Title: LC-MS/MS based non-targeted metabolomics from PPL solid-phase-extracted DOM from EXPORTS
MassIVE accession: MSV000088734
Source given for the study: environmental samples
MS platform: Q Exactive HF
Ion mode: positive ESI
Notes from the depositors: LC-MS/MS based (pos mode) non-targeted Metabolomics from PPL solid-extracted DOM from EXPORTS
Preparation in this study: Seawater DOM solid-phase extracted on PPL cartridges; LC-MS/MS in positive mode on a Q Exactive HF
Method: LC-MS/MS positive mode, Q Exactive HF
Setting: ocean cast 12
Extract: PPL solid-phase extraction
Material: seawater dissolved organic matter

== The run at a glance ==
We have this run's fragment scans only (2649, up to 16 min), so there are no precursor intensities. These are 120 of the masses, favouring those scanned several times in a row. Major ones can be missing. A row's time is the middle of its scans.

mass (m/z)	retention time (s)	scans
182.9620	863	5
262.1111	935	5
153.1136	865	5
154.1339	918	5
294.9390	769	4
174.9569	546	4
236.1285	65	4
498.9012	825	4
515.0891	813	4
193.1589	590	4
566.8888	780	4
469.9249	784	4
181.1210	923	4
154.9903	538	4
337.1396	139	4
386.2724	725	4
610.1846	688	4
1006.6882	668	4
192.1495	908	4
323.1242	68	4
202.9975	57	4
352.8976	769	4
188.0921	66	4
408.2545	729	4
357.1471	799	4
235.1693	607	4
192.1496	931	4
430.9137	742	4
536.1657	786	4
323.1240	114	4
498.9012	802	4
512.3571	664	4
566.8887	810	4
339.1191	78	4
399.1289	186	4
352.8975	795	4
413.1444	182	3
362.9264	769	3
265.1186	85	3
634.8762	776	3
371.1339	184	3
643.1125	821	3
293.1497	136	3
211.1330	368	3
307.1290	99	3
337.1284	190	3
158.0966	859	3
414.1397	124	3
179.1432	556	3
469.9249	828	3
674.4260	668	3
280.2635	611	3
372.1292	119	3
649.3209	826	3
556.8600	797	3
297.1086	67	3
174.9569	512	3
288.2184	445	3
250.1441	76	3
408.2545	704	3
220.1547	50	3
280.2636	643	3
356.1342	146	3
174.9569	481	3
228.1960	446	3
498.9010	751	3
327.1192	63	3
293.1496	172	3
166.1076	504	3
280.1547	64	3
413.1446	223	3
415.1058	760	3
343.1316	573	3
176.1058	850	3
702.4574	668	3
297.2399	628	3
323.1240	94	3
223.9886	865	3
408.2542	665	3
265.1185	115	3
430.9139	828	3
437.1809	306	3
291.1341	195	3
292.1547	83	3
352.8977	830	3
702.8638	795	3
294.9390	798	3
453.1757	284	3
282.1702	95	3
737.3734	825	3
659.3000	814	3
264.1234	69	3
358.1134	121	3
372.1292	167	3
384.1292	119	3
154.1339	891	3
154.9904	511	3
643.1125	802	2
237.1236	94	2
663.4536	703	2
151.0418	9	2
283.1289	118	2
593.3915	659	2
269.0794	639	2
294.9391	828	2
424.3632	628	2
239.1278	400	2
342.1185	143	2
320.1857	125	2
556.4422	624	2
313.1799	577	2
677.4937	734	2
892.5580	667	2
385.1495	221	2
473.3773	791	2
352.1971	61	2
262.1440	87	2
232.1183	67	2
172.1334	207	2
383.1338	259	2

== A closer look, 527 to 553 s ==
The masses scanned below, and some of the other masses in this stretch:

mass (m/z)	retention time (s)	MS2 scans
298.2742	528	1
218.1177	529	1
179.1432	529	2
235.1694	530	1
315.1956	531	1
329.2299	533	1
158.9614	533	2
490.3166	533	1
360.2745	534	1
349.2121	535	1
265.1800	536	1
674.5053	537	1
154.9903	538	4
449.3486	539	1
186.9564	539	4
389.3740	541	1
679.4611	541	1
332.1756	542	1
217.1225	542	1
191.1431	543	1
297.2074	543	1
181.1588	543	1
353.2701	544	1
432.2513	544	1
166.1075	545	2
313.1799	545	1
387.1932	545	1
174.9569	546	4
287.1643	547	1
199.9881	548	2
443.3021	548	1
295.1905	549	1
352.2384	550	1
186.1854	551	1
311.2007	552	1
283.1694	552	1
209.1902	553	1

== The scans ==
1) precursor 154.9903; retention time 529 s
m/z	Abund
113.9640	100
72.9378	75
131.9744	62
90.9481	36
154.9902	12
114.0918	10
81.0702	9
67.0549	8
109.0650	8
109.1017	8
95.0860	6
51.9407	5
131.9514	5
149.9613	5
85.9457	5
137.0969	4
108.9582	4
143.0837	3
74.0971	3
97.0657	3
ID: Likely inorganic or metal-containing ion. Confidence 0.80.

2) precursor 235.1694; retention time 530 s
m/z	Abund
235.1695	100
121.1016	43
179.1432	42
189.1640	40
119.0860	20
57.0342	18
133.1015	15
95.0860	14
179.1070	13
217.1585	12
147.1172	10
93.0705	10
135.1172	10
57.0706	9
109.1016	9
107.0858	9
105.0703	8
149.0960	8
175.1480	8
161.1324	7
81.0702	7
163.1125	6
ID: Neutral losses: H2O to 217.1585, CH2O2 to 189.1640, C4H8 to 179.1070, C2H4O2 to 175.1480. Likely formula C15H22O2 ([M+H]+, ion C15H23O2+). Confidence 0.86.

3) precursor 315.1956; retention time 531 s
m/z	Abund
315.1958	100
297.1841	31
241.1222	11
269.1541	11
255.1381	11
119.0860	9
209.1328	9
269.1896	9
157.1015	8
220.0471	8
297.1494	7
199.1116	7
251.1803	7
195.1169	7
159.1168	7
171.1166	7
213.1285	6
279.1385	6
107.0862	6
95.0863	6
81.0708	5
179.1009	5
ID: Neutral losses: C2H6O to 269.1541, CH2O2 + H2O to 251.1803. Fragment formulas: 269.1541 C18H21O2+, 255.1381 C17H19O2+, 241.1222 C16H17O2+, 119.0860 C9H11+. Ion formula C20H27O3+; adduct and structure open. Confidence 1.00.

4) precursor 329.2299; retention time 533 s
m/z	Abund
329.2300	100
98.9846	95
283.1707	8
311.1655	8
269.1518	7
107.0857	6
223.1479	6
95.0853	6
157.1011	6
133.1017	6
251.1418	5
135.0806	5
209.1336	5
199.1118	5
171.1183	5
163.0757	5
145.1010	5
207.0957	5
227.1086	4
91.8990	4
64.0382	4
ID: Ion formula C16H34NaO5+; adduct and structure open. This ion alone may not settle the call.

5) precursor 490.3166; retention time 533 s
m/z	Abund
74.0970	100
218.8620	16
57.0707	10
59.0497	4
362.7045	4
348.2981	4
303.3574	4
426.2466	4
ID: By mass alone: 74.0970 C4H12N+. Formula candidates: C28H44NO6+, score 0.34. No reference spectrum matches.

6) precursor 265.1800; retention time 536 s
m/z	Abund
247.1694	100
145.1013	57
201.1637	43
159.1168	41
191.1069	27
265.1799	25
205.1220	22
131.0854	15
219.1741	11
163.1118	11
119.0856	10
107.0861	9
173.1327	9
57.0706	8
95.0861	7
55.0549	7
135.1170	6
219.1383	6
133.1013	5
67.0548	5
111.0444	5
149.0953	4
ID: Neutral losses: H2O to 247.1694, CH2O2 to 219.1741, CH2O2 + H2O to 201.1637. Assigned product ions: 247.1694 C16H23O2+, 201.1637 C15H21+, 191.1069 C12H15O2+, 159.1168 C12H15+, 145.1013 C11H13+, 131.0854 C10H11+. Likely formula C16H24O3 ([M+H]+, ion C16H25O3+). Confidence 0.89.

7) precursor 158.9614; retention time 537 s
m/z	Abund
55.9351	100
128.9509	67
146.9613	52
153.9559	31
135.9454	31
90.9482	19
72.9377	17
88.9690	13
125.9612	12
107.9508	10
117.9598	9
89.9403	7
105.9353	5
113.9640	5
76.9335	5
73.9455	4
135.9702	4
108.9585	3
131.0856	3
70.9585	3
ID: Likely salt cluster ion. Confidence 0.80.

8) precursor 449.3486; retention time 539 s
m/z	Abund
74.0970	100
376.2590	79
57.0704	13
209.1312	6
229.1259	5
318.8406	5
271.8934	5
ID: By mass alone: 74.0970 C4H12N+, 57.0704 C4H9+. No confident formula. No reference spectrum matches.

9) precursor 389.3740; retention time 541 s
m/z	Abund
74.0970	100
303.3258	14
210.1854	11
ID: Fragments: 210.1854 C13H24NO+, 74.0970 C4H12N+. Ion formula probably C22H49N2O3+. Confidence 0.52.

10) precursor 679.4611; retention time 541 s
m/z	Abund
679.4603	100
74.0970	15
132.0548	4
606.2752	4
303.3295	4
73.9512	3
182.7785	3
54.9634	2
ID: Ion formula probably C33H68NaO12+. This ion alone may not settle the call.

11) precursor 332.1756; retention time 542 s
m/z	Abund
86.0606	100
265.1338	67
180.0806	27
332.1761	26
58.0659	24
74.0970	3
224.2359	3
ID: By mass alone: 86.0606 C4H8NO+. Formula candidates: C21H22N3O+, score 0.45. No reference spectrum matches.

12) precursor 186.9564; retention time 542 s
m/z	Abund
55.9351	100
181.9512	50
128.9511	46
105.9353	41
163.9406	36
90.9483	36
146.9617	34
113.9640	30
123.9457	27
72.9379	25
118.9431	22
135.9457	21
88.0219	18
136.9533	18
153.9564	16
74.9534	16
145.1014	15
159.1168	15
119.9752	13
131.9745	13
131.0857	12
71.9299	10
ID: Likely inorganic or metal-containing ion. Confidence 0.80.

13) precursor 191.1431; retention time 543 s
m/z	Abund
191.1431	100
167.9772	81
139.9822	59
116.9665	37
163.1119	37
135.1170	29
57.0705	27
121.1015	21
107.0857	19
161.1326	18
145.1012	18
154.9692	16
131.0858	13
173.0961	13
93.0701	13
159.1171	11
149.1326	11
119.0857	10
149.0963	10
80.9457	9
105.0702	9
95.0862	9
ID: Neutral losses: C2H4 to 163.1119, CH2O to 161.1326, CH4O to 159.1171, C2H6O to 145.1012. Peaks explained: 163.1119 C11H15O+, 161.1326 C12H17+, 135.1170 C10H15+, 121.1015 C9H13+, 107.0857 C8H11+, 57.0705 C4H9+. Ion formula probably C13H19O+. Confidence 0.85.

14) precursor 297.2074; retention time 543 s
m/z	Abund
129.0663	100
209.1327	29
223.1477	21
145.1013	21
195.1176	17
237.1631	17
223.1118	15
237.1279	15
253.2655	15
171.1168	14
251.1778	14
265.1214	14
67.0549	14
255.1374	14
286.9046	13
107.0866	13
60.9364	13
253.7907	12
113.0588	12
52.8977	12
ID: By mass alone: 67.0549 C5H7+. No confident formula. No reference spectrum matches.

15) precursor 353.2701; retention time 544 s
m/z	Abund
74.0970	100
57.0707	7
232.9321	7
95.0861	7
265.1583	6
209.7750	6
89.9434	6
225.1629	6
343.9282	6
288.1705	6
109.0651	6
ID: By mass alone: 109.0651 C7H9O+, 95.0861 C7H11+, 74.0970 C4H12N+. Formula candidates: C22H33N4+, score 0.27. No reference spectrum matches.

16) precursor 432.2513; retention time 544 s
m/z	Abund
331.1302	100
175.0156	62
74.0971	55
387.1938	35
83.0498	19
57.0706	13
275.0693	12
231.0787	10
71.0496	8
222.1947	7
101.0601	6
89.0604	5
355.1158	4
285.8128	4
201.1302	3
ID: Neutral losses: C2H7N to 387.1938. By mass alone: 101.0601 C5H9O2+, 83.0498 C5H7O+, 74.0971 C4H12N+, 71.0496 C4H7O+. No confident formula. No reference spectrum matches.

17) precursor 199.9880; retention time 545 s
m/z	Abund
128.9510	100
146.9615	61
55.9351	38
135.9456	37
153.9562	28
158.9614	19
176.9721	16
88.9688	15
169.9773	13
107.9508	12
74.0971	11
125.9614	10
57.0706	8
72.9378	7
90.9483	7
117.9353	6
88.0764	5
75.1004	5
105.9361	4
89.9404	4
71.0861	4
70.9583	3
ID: Likely inorganic or metal-containing ion. Confidence 0.80.

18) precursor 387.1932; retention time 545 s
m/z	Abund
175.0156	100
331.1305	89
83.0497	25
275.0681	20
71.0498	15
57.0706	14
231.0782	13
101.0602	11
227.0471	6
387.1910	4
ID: Neutral losses: C4H8 to 331.1305. Fragment formulas: 331.1305 C17H19N2O5+, 275.0681 C13H11N2O5+, 83.0497 C5H7O+. Ion formula probably C21H27N2O5+. Confidence 0.75.

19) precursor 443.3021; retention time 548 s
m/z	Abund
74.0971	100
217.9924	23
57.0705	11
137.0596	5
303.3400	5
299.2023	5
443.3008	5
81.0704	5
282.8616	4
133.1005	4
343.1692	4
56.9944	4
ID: Ion formula probably C25H39N4O3+. Confidence 0.68.

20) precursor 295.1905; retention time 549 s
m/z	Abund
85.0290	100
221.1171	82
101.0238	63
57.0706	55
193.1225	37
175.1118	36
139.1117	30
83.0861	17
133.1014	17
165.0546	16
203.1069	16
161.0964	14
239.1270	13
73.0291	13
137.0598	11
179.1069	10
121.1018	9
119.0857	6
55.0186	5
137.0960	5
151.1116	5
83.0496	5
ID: Peaks explained: 221.1171 C13H17O3+, 101.0238 C4H5O3+, 85.0290 C4H5O2+, 57.0706 C4H9+. Likely formula C17H26O4 ([M+H]+, ion C17H27O4+). Confidence 0.88.

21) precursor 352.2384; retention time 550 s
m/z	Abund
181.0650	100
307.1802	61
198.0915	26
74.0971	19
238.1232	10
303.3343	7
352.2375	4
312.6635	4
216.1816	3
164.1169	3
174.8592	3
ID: Neutral losses: C2H7N to 307.1802. Likely formula C22H29N3O ([M+H]+, ion C22H30N3O+). Confidence 0.72.
Structure candidates for C22H29N3O [M+H]+, most likely first:
- 18% N-[4-(4-methylpiperazin-1-yl)butyl]-4-phenylbenzamide, CN1CCN(CCCCNC(=O)c2ccc(-c3ccccc3)cc2)CC1
- 82% none of these

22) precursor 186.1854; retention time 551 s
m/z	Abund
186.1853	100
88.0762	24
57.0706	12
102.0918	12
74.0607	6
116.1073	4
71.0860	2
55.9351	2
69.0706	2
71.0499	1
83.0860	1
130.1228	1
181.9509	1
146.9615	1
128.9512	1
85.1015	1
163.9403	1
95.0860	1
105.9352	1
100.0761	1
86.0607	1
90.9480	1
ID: Likely undecanamide, CCCCCCCCCCC(N)=O or a close isomer (C11H23NO, [M+H]+). Confidence 0.73. Likely class: Fatty Acyls.

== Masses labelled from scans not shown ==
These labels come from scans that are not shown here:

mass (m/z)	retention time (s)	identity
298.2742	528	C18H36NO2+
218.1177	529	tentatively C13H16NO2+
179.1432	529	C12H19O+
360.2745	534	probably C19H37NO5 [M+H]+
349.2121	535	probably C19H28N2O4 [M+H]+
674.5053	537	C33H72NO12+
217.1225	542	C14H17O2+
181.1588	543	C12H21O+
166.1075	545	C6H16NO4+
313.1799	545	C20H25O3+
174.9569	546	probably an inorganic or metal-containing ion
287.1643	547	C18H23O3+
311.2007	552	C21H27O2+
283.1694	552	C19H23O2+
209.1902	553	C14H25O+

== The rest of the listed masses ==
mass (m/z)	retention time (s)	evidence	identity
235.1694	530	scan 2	probably C15H22O2 [M+H]+
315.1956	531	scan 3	C20H27O3+
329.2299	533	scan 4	probably C16H34NaO5+
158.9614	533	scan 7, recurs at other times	probably a salt cluster ion (perhaps background, or a peak's tail)
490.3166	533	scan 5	unassigned
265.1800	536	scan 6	probably C16H24O3 [M+H]+
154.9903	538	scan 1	probably an inorganic or metal-containing ion
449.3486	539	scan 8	unassigned
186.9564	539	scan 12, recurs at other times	probably an inorganic or metal-containing ion (perhaps background, or a peak's tail)
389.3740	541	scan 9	tentatively C22H49N2O3+
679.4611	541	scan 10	tentatively C33H68NaO12+
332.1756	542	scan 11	unassigned
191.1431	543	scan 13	tentatively C13H19O+
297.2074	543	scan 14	unassigned
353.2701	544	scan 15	unassigned
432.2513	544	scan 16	unassigned
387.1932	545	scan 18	tentatively C21H27N2O5+
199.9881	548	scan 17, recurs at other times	probably an inorganic or metal-containing ion (perhaps background, or a peak's tail)
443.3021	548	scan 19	tentatively C25H39N4O3+
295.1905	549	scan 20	probably C17H26O4 [M+H]+
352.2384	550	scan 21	probably C22H29N3O [M+H]+
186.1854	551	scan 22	likely undecanamide or an isomer, C11H23NO [M+H]+